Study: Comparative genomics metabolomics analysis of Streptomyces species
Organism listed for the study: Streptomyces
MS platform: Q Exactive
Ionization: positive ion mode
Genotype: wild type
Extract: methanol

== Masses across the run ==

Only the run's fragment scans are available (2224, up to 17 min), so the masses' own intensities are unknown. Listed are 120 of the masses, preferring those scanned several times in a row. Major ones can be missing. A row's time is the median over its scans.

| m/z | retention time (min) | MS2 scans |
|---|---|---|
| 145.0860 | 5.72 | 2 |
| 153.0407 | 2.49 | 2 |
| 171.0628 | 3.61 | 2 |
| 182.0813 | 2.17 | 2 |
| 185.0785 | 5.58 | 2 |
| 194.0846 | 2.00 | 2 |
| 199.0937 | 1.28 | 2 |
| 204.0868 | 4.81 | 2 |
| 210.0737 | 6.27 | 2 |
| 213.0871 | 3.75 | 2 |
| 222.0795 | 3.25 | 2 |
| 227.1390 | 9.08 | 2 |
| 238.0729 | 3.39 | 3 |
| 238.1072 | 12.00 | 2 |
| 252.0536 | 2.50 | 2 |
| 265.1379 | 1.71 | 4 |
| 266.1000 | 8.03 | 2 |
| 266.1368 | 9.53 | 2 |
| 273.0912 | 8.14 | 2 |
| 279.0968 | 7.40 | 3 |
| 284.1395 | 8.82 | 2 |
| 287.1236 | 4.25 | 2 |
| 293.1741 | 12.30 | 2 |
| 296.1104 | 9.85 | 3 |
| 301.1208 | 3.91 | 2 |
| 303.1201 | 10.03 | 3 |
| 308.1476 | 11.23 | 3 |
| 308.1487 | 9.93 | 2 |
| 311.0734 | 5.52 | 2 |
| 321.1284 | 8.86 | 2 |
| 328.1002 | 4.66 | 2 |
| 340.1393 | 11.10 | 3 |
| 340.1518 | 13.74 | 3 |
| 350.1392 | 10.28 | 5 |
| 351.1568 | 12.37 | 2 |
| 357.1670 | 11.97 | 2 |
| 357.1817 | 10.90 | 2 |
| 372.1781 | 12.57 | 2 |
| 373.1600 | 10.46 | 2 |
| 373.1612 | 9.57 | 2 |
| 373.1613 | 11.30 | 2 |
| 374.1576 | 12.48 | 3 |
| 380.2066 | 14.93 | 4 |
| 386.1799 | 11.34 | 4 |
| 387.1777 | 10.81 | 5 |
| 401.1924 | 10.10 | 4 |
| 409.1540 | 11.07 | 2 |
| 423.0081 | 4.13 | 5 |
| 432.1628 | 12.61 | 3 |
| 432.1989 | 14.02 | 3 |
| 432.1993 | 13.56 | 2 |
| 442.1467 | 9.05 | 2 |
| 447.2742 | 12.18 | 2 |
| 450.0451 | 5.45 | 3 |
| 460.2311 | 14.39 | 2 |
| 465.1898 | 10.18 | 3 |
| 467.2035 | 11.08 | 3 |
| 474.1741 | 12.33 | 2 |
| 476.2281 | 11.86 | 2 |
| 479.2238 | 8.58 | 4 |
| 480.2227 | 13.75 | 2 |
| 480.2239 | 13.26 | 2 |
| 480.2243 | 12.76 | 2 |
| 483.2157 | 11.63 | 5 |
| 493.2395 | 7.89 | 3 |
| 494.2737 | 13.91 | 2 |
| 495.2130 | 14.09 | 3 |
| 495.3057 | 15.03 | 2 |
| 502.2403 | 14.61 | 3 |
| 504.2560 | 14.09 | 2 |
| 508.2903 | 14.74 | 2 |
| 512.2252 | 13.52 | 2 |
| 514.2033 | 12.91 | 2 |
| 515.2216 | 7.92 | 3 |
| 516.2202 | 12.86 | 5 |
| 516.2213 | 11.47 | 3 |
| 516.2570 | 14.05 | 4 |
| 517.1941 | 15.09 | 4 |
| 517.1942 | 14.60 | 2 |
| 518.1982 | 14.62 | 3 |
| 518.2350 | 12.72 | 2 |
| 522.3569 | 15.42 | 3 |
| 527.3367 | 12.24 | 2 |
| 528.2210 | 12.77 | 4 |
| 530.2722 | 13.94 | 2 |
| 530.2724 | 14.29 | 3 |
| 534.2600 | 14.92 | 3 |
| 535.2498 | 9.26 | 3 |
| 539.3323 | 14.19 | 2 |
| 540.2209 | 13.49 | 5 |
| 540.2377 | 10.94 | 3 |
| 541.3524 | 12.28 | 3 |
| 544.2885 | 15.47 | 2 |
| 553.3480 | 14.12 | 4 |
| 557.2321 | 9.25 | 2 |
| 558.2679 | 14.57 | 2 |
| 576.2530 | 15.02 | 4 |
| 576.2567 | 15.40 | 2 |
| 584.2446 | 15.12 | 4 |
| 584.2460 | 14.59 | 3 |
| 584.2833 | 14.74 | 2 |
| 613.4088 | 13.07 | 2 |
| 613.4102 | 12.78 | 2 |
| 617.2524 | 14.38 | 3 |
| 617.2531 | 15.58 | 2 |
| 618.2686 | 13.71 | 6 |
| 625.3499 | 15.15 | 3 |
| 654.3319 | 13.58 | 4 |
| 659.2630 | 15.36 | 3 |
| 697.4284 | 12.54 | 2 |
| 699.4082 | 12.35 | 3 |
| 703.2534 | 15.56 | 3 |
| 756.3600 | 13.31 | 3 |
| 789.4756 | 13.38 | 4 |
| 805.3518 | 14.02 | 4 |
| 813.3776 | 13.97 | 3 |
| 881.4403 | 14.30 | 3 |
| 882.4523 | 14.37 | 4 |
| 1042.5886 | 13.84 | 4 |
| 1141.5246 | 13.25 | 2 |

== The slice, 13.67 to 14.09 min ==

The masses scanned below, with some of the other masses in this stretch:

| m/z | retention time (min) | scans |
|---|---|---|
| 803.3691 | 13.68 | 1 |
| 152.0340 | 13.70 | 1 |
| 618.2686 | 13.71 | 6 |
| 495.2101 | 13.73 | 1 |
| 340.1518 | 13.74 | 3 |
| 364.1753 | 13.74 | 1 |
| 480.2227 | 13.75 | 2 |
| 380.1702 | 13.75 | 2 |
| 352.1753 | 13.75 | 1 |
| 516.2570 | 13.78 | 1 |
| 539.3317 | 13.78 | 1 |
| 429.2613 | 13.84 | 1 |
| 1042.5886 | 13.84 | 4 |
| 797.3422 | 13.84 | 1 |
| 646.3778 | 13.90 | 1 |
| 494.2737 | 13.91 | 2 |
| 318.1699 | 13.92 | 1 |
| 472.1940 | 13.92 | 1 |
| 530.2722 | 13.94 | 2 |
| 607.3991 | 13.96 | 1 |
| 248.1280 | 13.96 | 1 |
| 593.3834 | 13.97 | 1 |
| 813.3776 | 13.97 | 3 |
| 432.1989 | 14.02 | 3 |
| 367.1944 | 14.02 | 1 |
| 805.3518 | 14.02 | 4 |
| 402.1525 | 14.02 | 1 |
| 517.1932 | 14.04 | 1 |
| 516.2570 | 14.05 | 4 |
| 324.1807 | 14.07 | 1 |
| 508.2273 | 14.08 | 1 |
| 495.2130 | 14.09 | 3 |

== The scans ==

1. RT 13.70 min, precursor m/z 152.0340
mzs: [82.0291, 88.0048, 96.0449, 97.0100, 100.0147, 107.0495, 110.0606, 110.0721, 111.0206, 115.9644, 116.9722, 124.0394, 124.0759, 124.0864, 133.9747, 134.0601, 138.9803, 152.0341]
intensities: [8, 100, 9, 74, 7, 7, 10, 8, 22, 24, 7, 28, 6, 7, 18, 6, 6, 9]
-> Neutral losses: CO to 124.0394. Fragments with one fitting formula: 124.0394 C6H6NO2+, 96.0449 C5H6NO+, 82.0291 C4H4NO+.

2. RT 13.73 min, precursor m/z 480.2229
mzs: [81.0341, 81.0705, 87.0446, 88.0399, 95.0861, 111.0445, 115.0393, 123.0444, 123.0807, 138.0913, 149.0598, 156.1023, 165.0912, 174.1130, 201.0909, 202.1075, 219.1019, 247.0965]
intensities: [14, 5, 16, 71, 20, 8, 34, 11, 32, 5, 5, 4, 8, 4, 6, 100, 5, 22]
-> Likely formula C24H33NO9 ([M+H]+, ion C24H34NO9+).
Fragment ions:
  247.0965 C14H15O4+
  219.1019 C13H15O3+
  202.1075 C9H16NO4+
  201.0909 C13H13O2+
  174.1130 C8H16NO3+
  165.0912 C10H13O2+
  156.1023 C8H14NO2+
  149.0598 C9H9O2+
  138.0913 C8H12NO+
  123.0807 C8H11O+
  123.0444 C7H7O2+
  115.0393 C5H7O3+
  111.0445 C6H7O2+
  95.0861 C7H11+
  88.0399 C3H6NO2+
  87.0446 C4H7O2+
  81.0705 C6H9+
  81.0341 C5H5O+

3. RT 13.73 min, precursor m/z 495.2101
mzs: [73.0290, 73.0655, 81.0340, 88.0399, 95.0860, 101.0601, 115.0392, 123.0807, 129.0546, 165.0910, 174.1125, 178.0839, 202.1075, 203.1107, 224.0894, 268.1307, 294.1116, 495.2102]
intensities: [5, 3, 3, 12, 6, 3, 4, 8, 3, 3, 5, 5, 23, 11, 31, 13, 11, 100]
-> Fragments with one fitting formula: 174.1125 C8H16NO3+, 129.0546 C6H9O3+, 123.0807 C8H11O+, 115.0392 C5H7O3+, 101.0601 C5H9O2+, 95.0860 C7H11+, 88.0399 C3H6NO2+, 81.0340 C5H5O+, 73.0655 C4H9O+, 73.0290 C3H5O2+. Candidate ion formulas, none certain: C25H32N2NaO7+, score 0.12.

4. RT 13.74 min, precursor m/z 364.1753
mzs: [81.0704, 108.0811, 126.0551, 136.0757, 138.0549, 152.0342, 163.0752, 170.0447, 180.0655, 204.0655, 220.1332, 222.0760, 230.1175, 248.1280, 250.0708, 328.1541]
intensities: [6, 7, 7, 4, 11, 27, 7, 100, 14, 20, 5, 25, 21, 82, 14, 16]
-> Likely formula C19H25NO6 ([M+H]+, ion C19H26NO6+).
Fragment ions:
  328.1541 C19H22NO4+ (loss of 2 H2O)
  250.0708 C12H12NO5+
  248.1280 C14H18NO3+
  230.1175 C14H16NO2+
  222.0760 C11H12NO4+
  220.1332 C13H18NO2+
  204.0655 C11H10NO3+
  180.0655 C9H10NO3+
  170.0447 C7H8NO4+
  163.0752 C10H11O2+
  152.0342 C7H6NO3+
  138.0549 C7H8NO2+
  136.0757 C8H10NO+
  126.0551 C6H8NO2+
  108.0811 C7H10N+
  81.0704 C6H9+

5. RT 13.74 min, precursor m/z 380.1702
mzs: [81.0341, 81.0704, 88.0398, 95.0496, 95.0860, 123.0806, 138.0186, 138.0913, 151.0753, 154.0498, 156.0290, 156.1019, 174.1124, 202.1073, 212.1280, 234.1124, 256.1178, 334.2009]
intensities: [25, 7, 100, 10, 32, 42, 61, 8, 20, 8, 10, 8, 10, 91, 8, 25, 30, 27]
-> Composition C19H26NO7+; not identified further.
Fragment ions:
  256.1178 C12H18NO5+
  234.1124 C13H16NO3+
  212.1280 C11H18NO3+
  202.1073 C9H16NO4+
  174.1124 C8H16NO3+
  156.1019 C8H14NO2+
  156.0290 C6H6NO4+
  154.0498 C7H8NO3+
  151.0753 C9H11O2+
  138.0913 C8H12NO+
  138.0186 C6H4NO3+
  123.0806 C8H11O+
  95.0860 C7H11+
  95.0496 C6H7O+
  88.0398 C3H6NO2+
  81.0704 C6H9+
  81.0341 C5H5O+

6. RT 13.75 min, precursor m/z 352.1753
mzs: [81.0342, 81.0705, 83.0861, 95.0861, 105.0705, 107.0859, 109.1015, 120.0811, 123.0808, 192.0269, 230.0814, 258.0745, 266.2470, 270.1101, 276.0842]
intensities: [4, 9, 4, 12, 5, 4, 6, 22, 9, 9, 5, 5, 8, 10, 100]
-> Tentative composition C18H26NO6+. Some main peaks are unassigned, so the spectrum may be mixed.

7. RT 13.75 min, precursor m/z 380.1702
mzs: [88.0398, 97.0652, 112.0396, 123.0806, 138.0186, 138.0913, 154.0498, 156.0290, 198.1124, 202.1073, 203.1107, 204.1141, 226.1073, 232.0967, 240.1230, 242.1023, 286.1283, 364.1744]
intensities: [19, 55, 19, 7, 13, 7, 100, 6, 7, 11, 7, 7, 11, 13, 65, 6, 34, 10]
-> Likely formula C19H25NO7 ([M+H]+, ion C19H26NO7+).
Fragment ions:
  286.1283 C13H20NO6+ (loss of C6H6O)
  242.1023 C11H16NO5+
  240.1230 C12H18NO4+
  232.0967 C13H14NO3+
  226.1073 C11H16NO4+
  202.1073 C9H16NO4+
  198.1124 C10H16NO3+
  156.0290 C6H6NO4+
  154.0498 C7H8NO3+
  138.0913 C8H12NO+
  138.0186 C6H4NO3+
  123.0806 C8H11O+
  112.0396 C5H6NO2+
  97.0652 C6H9O+
  88.0398 C3H6NO2+

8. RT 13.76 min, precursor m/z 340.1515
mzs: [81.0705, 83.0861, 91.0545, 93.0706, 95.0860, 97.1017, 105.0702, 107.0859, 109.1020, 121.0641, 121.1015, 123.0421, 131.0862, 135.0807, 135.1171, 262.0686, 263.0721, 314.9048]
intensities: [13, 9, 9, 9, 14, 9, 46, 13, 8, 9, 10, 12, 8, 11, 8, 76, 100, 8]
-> Tentative composition C18H23NNaO4+. This ion alone may not settle the call. Some main peaks are unassigned, so the spectrum may be mixed.

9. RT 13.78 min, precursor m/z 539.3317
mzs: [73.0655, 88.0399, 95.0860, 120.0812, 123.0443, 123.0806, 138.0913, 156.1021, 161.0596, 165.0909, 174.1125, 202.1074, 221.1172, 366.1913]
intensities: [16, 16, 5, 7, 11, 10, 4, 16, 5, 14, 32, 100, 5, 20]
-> Fragments with one fitting formula: 174.1125 C8H16NO3+, 156.1021 C8H14NO2+, 123.0806 C8H11O+, 123.0443 C7H7O2+, 120.0812 C8H10N+, 95.0860 C7H11+, 88.0399 C3H6NO2+, 73.0655 C4H9O+. Candidate ion formulas, none certain: C28H47N2O8+, score 0.12.

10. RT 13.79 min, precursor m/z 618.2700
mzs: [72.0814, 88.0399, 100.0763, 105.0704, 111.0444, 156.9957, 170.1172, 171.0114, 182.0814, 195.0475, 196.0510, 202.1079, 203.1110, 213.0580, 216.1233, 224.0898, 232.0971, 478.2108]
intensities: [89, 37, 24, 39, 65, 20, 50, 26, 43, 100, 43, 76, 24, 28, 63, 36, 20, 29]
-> Fragments with one fitting formula: 111.0444 C6H7O2+, 105.0704 C8H9+, 100.0763 C5H10NO+, 88.0399 C3H6NO2+, 72.0814 C4H10N+.

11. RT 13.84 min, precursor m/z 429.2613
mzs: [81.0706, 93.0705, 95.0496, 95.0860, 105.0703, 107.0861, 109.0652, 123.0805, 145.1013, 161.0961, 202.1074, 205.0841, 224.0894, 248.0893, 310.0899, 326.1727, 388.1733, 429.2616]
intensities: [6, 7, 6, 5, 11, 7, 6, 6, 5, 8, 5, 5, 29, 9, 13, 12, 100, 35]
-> Composition C24H38NaO5+; not identified further. A better scan would help confirm this. Some main peaks are unassigned, so the spectrum may be mixed.

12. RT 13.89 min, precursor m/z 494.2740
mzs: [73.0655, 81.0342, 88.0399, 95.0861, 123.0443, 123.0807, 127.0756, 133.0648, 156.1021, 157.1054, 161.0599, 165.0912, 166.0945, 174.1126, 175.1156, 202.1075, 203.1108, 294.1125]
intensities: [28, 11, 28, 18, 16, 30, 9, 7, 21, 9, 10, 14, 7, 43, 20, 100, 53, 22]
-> Tentative composition C26H40NO8+. This ion alone may not settle the call.
Fragment ions:
  202.1075 C9H16NO4+
  174.1126 C8H16NO3+
  165.0912 C10H13O2+
  161.0599 C10H9O2+
  156.1021 C8H14NO2+
  133.0648 C9H9O+
  127.0756 C7H11O2+
  123.0807 C8H11O+
  123.0443 C7H7O2+
  95.0861 C7H11+
  88.0399 C3H6NO2+
  81.0342 C5H5O+
  73.0655 C4H9O+

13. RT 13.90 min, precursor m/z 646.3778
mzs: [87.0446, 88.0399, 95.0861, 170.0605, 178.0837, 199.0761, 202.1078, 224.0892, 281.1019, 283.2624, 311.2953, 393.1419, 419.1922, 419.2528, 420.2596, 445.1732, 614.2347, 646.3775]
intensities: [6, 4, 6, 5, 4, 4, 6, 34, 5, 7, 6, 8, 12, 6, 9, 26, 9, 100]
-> Fragments with one fitting formula: 95.0861 C7H11+, 88.0399 C3H6NO2+, 87.0446 C4H7O2+.

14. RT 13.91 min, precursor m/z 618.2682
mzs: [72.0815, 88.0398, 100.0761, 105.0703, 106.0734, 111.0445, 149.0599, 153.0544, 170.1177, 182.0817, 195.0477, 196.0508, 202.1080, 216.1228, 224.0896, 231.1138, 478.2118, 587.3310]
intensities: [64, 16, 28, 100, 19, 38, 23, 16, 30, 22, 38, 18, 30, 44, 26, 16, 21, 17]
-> Fragments with one fitting formula: 170.1177 C9H16NO2+, 111.0445 C6H7O2+, 105.0703 C8H9+, 100.0761 C5H10NO+, 88.0398 C3H6NO2+.

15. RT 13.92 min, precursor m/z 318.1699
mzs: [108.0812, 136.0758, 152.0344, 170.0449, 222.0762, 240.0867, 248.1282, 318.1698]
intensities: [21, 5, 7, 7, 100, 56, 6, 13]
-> Composition C18H24NO4+; not identified further.
Fragment ions:
  318.1698 C18H24NO4+ (precursor)
  248.1282 C14H18NO3+ (loss of C4H6O)
  222.0762 C11H12NO4+ (loss of C7H12)
  170.0449 C7H8NO4+
  152.0344 C7H6NO3+
  136.0758 C8H10NO+
  108.0812 C7H10N+

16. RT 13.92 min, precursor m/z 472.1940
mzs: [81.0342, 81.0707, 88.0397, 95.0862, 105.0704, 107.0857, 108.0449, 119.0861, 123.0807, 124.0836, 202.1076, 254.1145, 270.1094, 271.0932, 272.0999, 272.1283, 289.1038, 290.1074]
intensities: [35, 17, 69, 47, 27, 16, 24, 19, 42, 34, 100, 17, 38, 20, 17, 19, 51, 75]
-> Fragments with one fitting formula: 123.0807 C8H11O+, 119.0861 C9H11+, 108.0449 C6H6NO+, 107.0857 C8H11+, 105.0704 C8H9+, 95.0862 C7H11+, 88.0397 C3H6NO2+, 81.0342 C5H5O+.

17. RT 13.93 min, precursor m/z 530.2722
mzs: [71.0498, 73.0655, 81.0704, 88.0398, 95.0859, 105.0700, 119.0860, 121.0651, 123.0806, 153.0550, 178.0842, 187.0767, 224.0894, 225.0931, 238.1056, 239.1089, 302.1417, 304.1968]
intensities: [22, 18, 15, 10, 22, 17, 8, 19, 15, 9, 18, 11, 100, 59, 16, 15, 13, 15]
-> Fragments with one fitting formula: 153.0550 C8H9O3+, 123.0806 C8H11O+, 121.0651 C8H9O+, 119.0860 C9H11+, 105.0700 C8H9+, 95.0859 C7H11+, 88.0398 C3H6NO2+, 81.0704 C6H9+, 73.0655 C4H9O+, 71.0498 C4H7O+.

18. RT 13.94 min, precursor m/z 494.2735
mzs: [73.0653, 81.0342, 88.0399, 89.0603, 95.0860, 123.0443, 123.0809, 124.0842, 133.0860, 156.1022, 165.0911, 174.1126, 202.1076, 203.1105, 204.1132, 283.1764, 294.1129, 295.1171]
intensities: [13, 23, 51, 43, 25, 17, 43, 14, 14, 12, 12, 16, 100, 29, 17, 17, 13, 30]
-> Tentative composition C26H40NO8+. This ion alone may not settle the call.
Fragment ions:
  283.1764 C12H27O7+
  202.1076 C9H16NO4+
  174.1126 C8H16NO3+
  165.0911 C10H13O2+
  156.1022 C8H14NO2+
  133.0860 C6H13O3+
  123.0809 C8H11O+
  123.0443 C7H7O2+
  95.0860 C7H11+
  89.0603 C4H9O2+
  88.0399 C3H6NO2+
  81.0342 C5H5O+
  73.0653 C4H9O+

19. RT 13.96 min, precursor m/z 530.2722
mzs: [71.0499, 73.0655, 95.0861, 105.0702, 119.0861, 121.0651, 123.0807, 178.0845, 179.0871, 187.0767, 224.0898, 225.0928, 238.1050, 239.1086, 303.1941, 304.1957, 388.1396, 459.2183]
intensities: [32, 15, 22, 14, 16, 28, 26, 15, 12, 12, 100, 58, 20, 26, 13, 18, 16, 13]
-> Fragments with one fitting formula: 123.0807 C8H11O+, 121.0651 C8H9O+, 119.0861 C9H11+, 105.0702 C8H9+, 95.0861 C7H11+, 73.0655 C4H9O+, 71.0499 C4H7O+.

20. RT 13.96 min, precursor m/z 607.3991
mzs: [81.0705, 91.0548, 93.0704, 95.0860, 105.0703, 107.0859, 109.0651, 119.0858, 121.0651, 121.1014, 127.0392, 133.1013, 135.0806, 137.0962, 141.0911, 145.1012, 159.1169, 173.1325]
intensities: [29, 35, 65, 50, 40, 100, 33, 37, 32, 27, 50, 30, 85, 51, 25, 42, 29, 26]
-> Formula C38H54O6 ([M+H]+), rings plus double bonds: 12. No structure assigned.
Fragment ions:
  173.1325 C13H17+
  159.1169 C12H15+
  145.1012 C11H13+
  141.0911 C8H13O2+
  137.0962 C9H13O+
  135.0806 C9H11O+
  133.1013 C10H13+
  127.0392 C6H7O3+
  121.1014 C9H13+
  121.0651 C8H9O+
  119.0858 C9H11+
  109.0651 C7H9O+
  107.0859 C8H11+
  105.0703 C8H9+
  95.0860 C7H11+
  93.0704 C7H9+
  91.0548 C7H7+
  81.0705 C6H9+

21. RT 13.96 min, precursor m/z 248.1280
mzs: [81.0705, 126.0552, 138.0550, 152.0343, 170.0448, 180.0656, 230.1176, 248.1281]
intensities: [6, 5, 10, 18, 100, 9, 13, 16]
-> Composition C14H18NO3+; not identified further. Some main peaks are unassigned, so the spectrum may be mixed.

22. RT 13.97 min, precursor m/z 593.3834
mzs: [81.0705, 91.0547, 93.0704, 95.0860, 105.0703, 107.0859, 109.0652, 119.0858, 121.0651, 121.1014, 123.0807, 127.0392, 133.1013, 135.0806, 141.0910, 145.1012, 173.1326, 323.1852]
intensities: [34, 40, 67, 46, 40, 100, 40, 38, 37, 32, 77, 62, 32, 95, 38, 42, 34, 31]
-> Candidate ion formulas, none certain: C37H53O6+, score 0.81. If C37H53O6+: assigned product ions: 323.1852 C18H27O5+, 173.1326 C13H17+, 145.1012 C11H13+, 141.0910 C8H13O2+, 135.0806 C9H11O+, 133.1013 C10H13+, 127.0392 C6H7O3+, 123.0807 C8H11O+, 121.1014 C9H13+, 121.0651 C8H9O+, 119.0858 C9H11+, 109.0652 C7H9O+, 107.0859 C8H11+, 105.0703 C8H9+, 95.0860 C7H11+, 93.0704 C7H9+, 91.0547 C7H7+, 81.0705 C6H9+. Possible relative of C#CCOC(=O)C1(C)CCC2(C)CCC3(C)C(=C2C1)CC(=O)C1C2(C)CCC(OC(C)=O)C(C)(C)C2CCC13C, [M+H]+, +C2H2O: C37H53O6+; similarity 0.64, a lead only.

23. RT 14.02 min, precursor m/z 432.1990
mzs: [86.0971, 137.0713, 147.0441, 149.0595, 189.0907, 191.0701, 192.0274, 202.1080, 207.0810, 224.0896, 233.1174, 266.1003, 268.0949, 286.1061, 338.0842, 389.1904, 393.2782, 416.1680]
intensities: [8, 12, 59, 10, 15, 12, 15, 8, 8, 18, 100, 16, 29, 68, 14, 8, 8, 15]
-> Fragments with one fitting formula: 137.0713 C7H9N2O+, 86.0971 C5H12N+. Candidate ion formulas, none certain: C19H34N3O4S2+, score 0.16.

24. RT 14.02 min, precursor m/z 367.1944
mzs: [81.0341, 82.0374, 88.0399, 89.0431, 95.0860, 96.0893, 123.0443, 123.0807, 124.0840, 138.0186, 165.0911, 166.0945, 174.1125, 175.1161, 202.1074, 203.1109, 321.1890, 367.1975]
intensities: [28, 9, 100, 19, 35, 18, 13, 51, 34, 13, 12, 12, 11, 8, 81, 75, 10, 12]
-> Neutral losses: CH2O2 to 321.1890. Fragments with one fitting formula: 174.1125 C8H16NO3+, 123.0807 C8H11O+, 123.0443 C7H7O2+, 95.0860 C7H11+, 88.0399 C3H6NO2+, 81.0341 C5H5O+.

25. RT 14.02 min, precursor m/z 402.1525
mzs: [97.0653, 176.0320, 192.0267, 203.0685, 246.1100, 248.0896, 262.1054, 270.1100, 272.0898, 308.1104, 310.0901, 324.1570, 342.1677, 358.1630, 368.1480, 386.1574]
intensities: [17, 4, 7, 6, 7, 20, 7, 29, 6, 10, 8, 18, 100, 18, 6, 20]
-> Tentative composition C19H25NNaO7+. This ion alone may not settle the call.
Fragment ions:
  358.1630 C18H25NNaO5+ (loss of CO2)
  324.1570 C18H23NNaO3+ (loss of CH2O4)
  310.0901 C12H17NNaO7+ (loss of C7H8)
  308.1104 C13H19NNaO6+ (loss of C6H6O)
  272.0898 C13H15NNaO4+
  270.1100 C14H17NNaO3+
  262.1054 C12H17NNaO4+
  248.0896 C11H15NNaO4+
  246.1100 C12H17NNaO3+
  203.0685 C10H12NaO3+
  192.0267 C7H7NNaO4+
  176.0320 C7H7NNaO3+
  97.0653 C6H9O+

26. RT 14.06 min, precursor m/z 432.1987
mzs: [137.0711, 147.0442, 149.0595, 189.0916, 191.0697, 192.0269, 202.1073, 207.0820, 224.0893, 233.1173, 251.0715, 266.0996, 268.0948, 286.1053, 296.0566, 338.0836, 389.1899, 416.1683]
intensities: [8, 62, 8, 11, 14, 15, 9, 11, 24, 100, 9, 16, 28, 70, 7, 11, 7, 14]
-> Fragments with one fitting formula: 137.0711 C7H9N2O+. Candidate ion formulas, none certain: C19H34N3O4S2+, score 0.21.

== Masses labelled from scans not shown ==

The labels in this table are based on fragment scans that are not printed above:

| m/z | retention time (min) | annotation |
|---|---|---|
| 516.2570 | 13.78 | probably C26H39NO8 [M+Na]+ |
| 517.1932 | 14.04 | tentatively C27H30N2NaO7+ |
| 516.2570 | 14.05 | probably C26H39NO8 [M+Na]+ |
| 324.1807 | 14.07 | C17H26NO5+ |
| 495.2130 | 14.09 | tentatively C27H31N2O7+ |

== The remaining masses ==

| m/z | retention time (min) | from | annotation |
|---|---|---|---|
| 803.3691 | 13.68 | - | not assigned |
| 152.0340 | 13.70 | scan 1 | not assigned |
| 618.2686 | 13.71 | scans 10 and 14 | not assigned |
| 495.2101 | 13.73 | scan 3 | not assigned |
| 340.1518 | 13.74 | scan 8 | tentatively C18H23NNaO4+ (the spectrum may be mixed) |
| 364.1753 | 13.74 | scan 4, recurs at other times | probably C19H25NO6 [M+H]+ (perhaps background, or a peak's tail) |
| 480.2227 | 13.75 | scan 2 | probably C24H33NO9 [M+H]+ |
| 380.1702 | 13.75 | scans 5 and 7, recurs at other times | probably C19H25NO7 [M+H]+ (perhaps background, or a peak's tail) |
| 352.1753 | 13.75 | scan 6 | tentatively C18H26NO6+ (the spectrum may be mixed) |
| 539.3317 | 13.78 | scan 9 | not assigned |
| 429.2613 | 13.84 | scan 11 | probably C24H38NaO5+ (the spectrum may be mixed) |
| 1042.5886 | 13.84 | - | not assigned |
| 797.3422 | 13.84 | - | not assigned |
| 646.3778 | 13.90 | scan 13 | not assigned |
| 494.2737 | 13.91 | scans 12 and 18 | tentatively C26H40NO8+ |
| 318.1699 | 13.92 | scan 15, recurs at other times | C18H24NO4+ (perhaps background, or a peak's tail) |
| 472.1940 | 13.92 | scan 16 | not assigned |
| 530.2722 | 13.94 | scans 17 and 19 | not assigned |
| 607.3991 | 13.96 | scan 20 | probably C38H54O6 [M+H]+ |
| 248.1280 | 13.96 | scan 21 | probably C14H18NO3+ (the spectrum may be mixed) |
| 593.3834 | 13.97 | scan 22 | not assigned |
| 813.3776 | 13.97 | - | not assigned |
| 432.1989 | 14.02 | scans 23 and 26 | not assigned |
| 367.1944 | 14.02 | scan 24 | not assigned |
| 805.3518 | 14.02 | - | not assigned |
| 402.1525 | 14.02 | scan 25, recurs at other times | tentatively C19H25NNaO7+ (perhaps background, or a peak's tail) |
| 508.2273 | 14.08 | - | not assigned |